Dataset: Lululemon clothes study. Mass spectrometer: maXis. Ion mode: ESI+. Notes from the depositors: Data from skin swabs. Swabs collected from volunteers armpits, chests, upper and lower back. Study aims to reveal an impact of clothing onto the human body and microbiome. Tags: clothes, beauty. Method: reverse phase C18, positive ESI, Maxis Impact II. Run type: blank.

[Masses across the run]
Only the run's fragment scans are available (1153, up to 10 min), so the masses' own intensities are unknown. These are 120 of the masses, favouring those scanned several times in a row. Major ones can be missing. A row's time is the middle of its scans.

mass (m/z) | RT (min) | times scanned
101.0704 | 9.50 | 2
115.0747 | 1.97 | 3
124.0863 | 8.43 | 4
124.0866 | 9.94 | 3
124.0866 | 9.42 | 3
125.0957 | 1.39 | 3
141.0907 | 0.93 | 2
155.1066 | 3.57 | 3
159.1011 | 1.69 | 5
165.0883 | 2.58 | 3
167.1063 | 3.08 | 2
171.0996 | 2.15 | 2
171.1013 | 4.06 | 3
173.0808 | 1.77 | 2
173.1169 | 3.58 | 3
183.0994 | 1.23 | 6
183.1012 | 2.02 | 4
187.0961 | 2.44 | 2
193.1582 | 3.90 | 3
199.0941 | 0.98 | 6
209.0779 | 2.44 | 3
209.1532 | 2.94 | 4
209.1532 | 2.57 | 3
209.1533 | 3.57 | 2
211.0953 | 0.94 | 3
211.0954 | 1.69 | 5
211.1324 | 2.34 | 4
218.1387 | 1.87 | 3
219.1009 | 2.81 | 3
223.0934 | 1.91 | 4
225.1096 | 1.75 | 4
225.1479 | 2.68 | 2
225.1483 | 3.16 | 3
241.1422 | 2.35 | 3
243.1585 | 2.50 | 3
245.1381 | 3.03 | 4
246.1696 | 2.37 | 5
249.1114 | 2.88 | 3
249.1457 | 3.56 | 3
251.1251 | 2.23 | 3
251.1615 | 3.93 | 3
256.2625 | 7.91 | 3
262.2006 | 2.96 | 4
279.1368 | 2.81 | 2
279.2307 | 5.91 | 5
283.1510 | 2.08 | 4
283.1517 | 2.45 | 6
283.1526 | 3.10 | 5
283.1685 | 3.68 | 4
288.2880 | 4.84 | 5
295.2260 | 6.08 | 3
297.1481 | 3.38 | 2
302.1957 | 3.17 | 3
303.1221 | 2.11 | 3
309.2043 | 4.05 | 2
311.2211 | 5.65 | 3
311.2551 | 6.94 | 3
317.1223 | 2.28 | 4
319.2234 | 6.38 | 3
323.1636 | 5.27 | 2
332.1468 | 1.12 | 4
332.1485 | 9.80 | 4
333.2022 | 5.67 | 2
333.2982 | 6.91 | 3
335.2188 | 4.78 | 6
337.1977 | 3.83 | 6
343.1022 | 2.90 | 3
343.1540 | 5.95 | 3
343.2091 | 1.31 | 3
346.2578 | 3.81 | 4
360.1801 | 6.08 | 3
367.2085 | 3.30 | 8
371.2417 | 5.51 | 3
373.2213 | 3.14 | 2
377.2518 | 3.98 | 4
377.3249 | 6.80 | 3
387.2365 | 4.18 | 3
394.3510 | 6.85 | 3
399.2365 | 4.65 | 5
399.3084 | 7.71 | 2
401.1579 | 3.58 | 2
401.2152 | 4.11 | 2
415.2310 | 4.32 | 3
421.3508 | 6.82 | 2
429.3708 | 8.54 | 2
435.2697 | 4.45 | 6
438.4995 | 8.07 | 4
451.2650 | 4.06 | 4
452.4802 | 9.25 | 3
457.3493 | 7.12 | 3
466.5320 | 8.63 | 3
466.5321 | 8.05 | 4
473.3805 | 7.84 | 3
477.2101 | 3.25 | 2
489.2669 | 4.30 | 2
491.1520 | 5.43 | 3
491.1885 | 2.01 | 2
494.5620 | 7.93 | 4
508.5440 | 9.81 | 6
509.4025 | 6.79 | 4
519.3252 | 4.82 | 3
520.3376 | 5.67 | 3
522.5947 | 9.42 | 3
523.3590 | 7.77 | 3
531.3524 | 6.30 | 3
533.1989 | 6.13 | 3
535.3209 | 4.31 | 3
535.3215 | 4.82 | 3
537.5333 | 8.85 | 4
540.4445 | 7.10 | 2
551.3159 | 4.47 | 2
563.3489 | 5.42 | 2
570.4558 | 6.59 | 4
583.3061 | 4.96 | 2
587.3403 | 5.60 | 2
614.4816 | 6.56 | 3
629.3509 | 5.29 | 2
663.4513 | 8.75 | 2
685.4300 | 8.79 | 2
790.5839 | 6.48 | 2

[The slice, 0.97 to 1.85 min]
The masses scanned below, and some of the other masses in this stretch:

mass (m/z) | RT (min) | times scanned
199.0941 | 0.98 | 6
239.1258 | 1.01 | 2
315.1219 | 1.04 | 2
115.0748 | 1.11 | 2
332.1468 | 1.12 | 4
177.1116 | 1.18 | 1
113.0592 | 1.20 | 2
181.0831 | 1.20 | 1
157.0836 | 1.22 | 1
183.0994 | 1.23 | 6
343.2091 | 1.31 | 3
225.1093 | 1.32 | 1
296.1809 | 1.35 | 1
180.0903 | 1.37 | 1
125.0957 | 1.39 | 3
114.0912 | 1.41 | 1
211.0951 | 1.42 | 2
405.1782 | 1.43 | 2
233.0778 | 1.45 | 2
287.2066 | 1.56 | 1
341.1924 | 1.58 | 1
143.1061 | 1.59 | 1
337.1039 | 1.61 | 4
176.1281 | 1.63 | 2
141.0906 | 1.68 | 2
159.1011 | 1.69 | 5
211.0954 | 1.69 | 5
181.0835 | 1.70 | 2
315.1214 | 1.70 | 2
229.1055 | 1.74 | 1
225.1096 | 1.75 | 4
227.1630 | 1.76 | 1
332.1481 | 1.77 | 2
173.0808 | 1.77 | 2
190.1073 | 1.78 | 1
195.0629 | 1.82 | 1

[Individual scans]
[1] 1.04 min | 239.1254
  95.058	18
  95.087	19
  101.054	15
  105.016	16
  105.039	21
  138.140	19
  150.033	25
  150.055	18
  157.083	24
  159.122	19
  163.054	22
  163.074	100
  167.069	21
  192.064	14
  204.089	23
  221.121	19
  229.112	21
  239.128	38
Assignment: Precursor loses H2O + NH3 to 204.089. By mass alone: 95.087 C7H11+.

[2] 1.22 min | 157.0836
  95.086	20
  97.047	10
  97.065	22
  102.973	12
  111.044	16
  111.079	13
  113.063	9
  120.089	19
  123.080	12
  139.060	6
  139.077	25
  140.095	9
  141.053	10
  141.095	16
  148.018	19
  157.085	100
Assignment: Composition C6H14NaO3+; not identified further. Another ion of the same compound would help confirm this.

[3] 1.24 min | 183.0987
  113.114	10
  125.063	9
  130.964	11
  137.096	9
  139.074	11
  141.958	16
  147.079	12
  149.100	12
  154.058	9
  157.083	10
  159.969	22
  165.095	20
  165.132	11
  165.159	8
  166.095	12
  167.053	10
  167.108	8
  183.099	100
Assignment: Likely inorganic or metal-containing ion. A better scan would help confirm this.

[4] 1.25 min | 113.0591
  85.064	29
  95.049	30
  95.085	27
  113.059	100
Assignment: Ion C6H9O2+, likely [M+H]+ of C6H8O2; structure open.
Structure candidates for C6H8O2 [M+H]+, most likely first: 3-hydroxy-4-methylcyclopent-3-en-1-one, CC1=C(O)CC(=O)C1 0.05 | 1,3-Cyclohexanedione, O=C1CCCC(=O)C1 0.04 | 4-oxohex-2-enal, CCC(=O)C=CC=O 0.03 | something else 0.88
Peak assignments: 85.064 = C5H9O+ | 95.049 = C6H7O+ | 113.059 = precursor

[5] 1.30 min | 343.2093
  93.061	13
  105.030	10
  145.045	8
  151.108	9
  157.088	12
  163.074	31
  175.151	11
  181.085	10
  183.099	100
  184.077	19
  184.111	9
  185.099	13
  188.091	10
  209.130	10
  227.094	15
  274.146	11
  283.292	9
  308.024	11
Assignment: Composition C16H32NaO6+; not identified further. A better scan would help confirm this.
Peak assignments: 151.108 = C8H16NaO+ | 183.099 = C8H16NaO3+

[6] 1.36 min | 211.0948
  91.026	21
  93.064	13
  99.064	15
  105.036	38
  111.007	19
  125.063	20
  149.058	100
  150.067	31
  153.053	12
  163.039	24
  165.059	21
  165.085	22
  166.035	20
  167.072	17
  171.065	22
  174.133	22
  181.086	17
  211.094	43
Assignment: Tentative composition C11H15O4+. A better scan would help confirm this.
Structure candidates for C11H14O4 [M+H]+, most likely first: 2-(2-Hydroxyethoxy)ethyl benzoate, O=C(OCCOCCO)c1ccccc1 0.15 | something else 0.85
Peak assignments: 111.007 = C5H3O3+ | 149.058 = C9H9O2+ | 153.053 = C8H9O3+ | 163.039 = C9H7O3+ | 171.065 = C8H11O4+ | 181.086 = C10H13O3+ | 211.094 = precursor

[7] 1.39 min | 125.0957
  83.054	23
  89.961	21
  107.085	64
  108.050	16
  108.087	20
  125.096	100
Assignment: Ion C8H13O+, likely [M+H]+ of C8H12O; structure open.

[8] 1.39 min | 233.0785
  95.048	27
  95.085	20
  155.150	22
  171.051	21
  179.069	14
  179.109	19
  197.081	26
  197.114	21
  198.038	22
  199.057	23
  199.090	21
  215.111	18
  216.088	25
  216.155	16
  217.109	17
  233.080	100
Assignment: Tentative composition C11H14NaO4+. A better scan would help confirm this.

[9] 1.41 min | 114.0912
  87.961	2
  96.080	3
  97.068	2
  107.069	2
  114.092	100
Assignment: Ion C6H12NO+, likely [M+H]+ of C6H11NO; structure open.

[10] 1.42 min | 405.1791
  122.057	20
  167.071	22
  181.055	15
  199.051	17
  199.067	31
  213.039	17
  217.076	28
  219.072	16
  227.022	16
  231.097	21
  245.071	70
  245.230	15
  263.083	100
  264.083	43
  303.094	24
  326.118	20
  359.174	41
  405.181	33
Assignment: Precursor loses CH2O2 to 359.174. Formula candidates: C16H29N4O6S+, score 0.09.

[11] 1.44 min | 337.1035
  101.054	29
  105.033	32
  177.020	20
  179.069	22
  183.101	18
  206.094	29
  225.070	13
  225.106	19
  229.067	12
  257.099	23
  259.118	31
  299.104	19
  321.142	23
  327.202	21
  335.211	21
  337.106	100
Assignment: Composition C18H18NaO5+; not identified further. Another ion of the same compound would help confirm this.

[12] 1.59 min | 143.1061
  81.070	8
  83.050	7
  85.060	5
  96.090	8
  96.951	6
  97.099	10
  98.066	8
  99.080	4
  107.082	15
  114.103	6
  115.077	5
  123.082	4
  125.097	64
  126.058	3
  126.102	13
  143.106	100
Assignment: Composition C8H15O2+; not identified further. A better scan would help confirm this.
Peak assignments: 81.070 = C6H9+ | 83.050 = C5H7O+ | 99.080 = C6H11O+ | 115.077 = C6H11O2+ | 125.097 = C8H13O+ | 143.106 = precursor

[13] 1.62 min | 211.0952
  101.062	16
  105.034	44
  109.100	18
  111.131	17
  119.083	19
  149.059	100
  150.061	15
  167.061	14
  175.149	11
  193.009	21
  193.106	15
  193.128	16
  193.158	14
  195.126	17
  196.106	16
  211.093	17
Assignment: Composition C11H15O4+; not identified further. A better scan would help confirm this.

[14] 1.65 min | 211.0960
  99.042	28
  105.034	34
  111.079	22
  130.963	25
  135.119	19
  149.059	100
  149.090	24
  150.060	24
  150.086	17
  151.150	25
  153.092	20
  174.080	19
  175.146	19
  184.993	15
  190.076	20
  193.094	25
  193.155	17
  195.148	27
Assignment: Composition C11H15O4+; not identified further. A better scan would help confirm this.

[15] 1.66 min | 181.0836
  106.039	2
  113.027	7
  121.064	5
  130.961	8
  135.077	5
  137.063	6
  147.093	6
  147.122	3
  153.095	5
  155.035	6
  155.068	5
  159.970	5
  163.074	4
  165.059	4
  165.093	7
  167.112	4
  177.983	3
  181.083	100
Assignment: Composition C8H14NaO3+; not identified further. Another ion of the same compound would help confirm this.

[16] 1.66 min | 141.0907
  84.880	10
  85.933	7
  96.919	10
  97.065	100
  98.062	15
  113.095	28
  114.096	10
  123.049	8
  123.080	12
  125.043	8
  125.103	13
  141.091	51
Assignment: Ion C8H13O2+, likely [M+H]+ of C8H12O2; structure open. A better scan would help confirm this.
Structure candidates for C8H12O2 [M+H]+, most likely first: 1-methyl-8-oxabicyclo[3.2.1]oct-6-en-3-ol, CC12C=CC(CC(O)C1)O2 0.07 | 1,4-dioxaspiro[4.5]dec-6-ene, C1=CC2(CCC1)OCCO2 0.04 | something else 0.89
Peak assignments: 97.065 = C6H9O+ | 113.095 = C7H13O+ | 123.080 = C8H11O+ | 141.091 = precursor

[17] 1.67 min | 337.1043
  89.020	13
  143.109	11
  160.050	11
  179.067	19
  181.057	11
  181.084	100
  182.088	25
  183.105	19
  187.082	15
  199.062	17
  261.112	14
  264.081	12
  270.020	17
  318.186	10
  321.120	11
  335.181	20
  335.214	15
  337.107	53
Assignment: Tentative composition C18H18NaO5+. Another ion of the same compound would help confirm this.

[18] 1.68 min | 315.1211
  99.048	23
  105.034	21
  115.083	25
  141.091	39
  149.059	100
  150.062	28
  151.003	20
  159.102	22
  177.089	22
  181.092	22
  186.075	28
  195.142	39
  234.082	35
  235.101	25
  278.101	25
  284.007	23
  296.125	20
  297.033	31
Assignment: Tentative composition C18H19O5+. A better scan would help confirm this. Much of the strong signal is not assigned to this ion.

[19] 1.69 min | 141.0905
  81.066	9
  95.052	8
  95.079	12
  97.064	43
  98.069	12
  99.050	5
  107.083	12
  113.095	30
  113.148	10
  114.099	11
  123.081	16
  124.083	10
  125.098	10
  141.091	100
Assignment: Composition C8H13O2+; not identified further.

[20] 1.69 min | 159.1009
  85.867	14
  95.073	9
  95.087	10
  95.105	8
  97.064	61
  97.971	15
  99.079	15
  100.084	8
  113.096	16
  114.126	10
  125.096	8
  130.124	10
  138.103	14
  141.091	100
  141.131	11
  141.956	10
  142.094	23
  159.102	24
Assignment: Ion C8H15O3+, likely [M+H]+ of C8H14O3; structure open. A better scan would help confirm this.
Peak assignments: 95.087 = C7H11+ | 97.064 = C6H9O+ | 99.079 = C6H11O+ | 113.096 = C7H13O+ | 141.091 = C8H13O2+ | 159.102 = precursor

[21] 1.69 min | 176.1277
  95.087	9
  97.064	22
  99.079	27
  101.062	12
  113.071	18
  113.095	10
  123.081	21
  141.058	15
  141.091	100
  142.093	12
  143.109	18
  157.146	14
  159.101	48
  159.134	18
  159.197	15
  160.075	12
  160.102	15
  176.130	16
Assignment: Comes out with scan 20, and the two masses fit one molecule, C8H14O3, as [M+H]+ there and [M+NH4]+ here. The ion is then C8H18NO3+.
Peak assignments: 95.087 = C7H11+ | 97.064 = C6H9O+ | 99.079 = C6H11O+ | 113.095 = C7H13O+ | 123.081 = C8H11O+ | 141.091 = C8H13O2+ | 159.101 = C8H15O3+ | 176.130 = precursor

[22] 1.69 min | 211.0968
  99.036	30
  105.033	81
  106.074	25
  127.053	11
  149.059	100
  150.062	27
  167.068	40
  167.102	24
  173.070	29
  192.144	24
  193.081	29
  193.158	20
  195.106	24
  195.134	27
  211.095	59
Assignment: Composition C11H15O4+; not identified further. A better scan would help confirm this.

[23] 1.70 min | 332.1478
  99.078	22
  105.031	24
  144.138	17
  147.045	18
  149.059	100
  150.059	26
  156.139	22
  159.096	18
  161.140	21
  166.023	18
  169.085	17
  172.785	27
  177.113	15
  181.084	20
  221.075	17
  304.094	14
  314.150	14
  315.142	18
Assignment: Composition C18H22NO5+; not identified further. A better scan would help confirm this.

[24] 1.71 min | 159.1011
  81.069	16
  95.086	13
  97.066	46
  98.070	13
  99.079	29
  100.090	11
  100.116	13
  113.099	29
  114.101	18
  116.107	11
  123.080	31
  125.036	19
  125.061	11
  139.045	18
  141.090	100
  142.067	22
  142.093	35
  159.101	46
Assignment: Ion C8H15O3+, likely [M+H]+ of C8H14O3; structure open. A better scan would help confirm this.
Peak assignments: 81.069 = C6H9+ | 95.086 = C7H11+ | 97.066 = C6H9O+ | 99.079 = C6H11O+ | 123.080 = C8H11O+ | 125.061 = C7H9O2+ | 141.090 = C8H13O2+ | 159.101 = precursor

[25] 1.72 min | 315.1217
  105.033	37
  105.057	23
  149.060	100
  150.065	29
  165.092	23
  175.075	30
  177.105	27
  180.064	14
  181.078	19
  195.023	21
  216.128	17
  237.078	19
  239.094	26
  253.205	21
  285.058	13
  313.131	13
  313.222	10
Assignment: Likely Diethylene glycol dibenzoate, O=C(OCCOCCOC(=O)c1ccccc1)c1ccccc1 (C18H18O5, [M+H]+).
Structure candidates for C18H18O5 [M+H]+, most likely first: Diethylene glycol dibenzoate, O=C(OCCOCCOC(=O)c1ccccc1)c1ccccc1 0.83 | something else 0.17
Peak assignments: 105.033 = C7H5O+ benzoyl | 149.060 = C9H9O2+ (*CCOC(=O)c1ccccc1) | 165.092 = C10H13O2+ | 175.075 = C11H11O2+ | 237.078 = C12H13O5+ (*C(=O)OCCOCCOC(=O)c1ccccc1) | 239.094 = C12H15O5+ (*C(=O)OCCOCCOC(=O)c1ccccc1)

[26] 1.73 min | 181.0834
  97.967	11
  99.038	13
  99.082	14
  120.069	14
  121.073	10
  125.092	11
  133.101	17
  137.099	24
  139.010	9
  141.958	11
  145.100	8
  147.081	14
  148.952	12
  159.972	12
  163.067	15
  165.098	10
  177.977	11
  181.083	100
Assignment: Appears at about the same time as scan 20, and the two masses fit one molecule, C8H14O3, as [M+H]+ there and [M+Na]+ here. The ion is then C8H14NaO3+.

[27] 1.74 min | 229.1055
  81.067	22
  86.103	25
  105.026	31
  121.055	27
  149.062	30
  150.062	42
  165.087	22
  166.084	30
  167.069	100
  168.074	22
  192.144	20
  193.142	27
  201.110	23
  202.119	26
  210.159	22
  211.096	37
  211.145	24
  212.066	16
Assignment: Tentative composition C11H17O5+. Another ion of the same compound would help confirm this. Much of the strong signal is not assigned to this ion.

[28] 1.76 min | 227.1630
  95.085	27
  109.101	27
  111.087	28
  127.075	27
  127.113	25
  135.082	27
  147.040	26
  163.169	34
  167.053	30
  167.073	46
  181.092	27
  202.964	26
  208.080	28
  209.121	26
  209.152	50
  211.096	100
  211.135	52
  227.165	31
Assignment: Precursor loses H2O to 209.152.

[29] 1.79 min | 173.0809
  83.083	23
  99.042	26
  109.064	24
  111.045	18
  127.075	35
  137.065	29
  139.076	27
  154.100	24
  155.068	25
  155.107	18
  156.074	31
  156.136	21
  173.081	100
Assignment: Ion C8H13O4+, likely [M+H]+ of C8H12O4; structure open.

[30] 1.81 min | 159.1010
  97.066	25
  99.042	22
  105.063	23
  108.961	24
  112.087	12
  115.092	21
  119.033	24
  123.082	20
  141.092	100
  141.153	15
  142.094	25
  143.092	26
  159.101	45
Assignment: Ion C8H15O3+, likely [M+H]+ of C8H14O3; structure open.
Peak assignments: 97.066 = C6H9O+ | 99.042 = C5H7O2+ | 123.082 = C8H11O+ | 141.092 = C8H13O2+ | 159.101 = precursor

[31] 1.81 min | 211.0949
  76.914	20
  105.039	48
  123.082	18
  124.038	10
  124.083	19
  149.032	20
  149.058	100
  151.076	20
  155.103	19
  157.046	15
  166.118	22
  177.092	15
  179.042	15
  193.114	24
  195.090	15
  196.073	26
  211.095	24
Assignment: Tentative composition C11H15O4+. A better scan would help confirm this. Much of the strong signal is not assigned to this ion.

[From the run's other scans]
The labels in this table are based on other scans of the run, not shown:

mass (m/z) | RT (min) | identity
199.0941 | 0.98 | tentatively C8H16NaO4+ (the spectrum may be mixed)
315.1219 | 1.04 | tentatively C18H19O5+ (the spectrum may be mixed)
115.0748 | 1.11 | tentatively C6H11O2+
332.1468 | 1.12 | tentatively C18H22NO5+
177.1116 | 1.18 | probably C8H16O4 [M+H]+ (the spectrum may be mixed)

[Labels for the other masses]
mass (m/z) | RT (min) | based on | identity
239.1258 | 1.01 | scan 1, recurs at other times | unassigned (perhaps background, or a peak's tail)
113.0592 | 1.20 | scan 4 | probably C6H8O2 [M+H]+
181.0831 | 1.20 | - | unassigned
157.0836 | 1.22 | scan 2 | probably C6H14NaO3+
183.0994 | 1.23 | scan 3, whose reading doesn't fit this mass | unassigned
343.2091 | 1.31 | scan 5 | probably C16H32NaO6+
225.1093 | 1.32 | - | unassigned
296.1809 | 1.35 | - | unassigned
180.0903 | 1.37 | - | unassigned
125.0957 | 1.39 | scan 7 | probably C8H12O [M+H]+
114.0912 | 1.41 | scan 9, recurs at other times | probably C6H11NO [M+H]+ (perhaps background, or a peak's tail)
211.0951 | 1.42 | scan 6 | tentatively C11H15O4+
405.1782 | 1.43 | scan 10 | unassigned
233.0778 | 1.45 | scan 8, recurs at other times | tentatively C11H14NaO4+ (perhaps background, or a peak's tail)
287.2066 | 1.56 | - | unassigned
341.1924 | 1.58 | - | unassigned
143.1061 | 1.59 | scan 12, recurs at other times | probably C8H15O2+ (perhaps background, or a peak's tail)
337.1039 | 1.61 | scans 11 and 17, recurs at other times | probably C18H18NaO5+ (perhaps background, or a peak's tail)
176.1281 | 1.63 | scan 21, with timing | probably [M+NH4]+ of the molecule that gives 159.1011 (C8H14O3)
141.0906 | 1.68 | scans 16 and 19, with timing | probably [M+H-H2O]+ of the molecule that gives 159.1011 (C8H14O3)
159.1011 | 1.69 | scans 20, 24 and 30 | probably C8H14O3 [M+H]+
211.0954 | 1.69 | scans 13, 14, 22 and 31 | probably C11H15O4+
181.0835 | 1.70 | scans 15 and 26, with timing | probably [M+Na]+ of the molecule that gives 159.1011 (C8H14O3)
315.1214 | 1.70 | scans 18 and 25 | likely Diethylene glycol dibenzoate, C18H18O5 [M+H]+, usually a lab contaminant
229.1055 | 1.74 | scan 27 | tentatively C11H17O5+ (the spectrum may be mixed)
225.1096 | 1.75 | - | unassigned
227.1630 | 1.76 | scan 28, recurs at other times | unassigned (perhaps background, or a peak's tail)
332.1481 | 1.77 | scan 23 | probably C18H22NO5+
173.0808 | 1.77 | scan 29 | probably C8H12O4 [M+H]+
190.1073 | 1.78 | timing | probably [M+NH4]+ of the molecule that gives 173.0808 (C8H12O4)
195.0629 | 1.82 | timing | probably [M+Na]+ of the molecule that gives 173.0808 (C8H12O4)

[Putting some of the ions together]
- At 1.69 min, 4 masses probably come from one molecule, C8H14O3: 159.1011 [M+H]+, 181.0835 [M+Na]+, 176.1281 [M+NH4]+ and 141.0906 [M+H-H2O]+.
- At 1.77 min, 3 masses probably come from one molecule, C8H12O4: 173.0808 [M+H]+, 195.0629 [M+Na]+ and 190.1073 [M+NH4]+.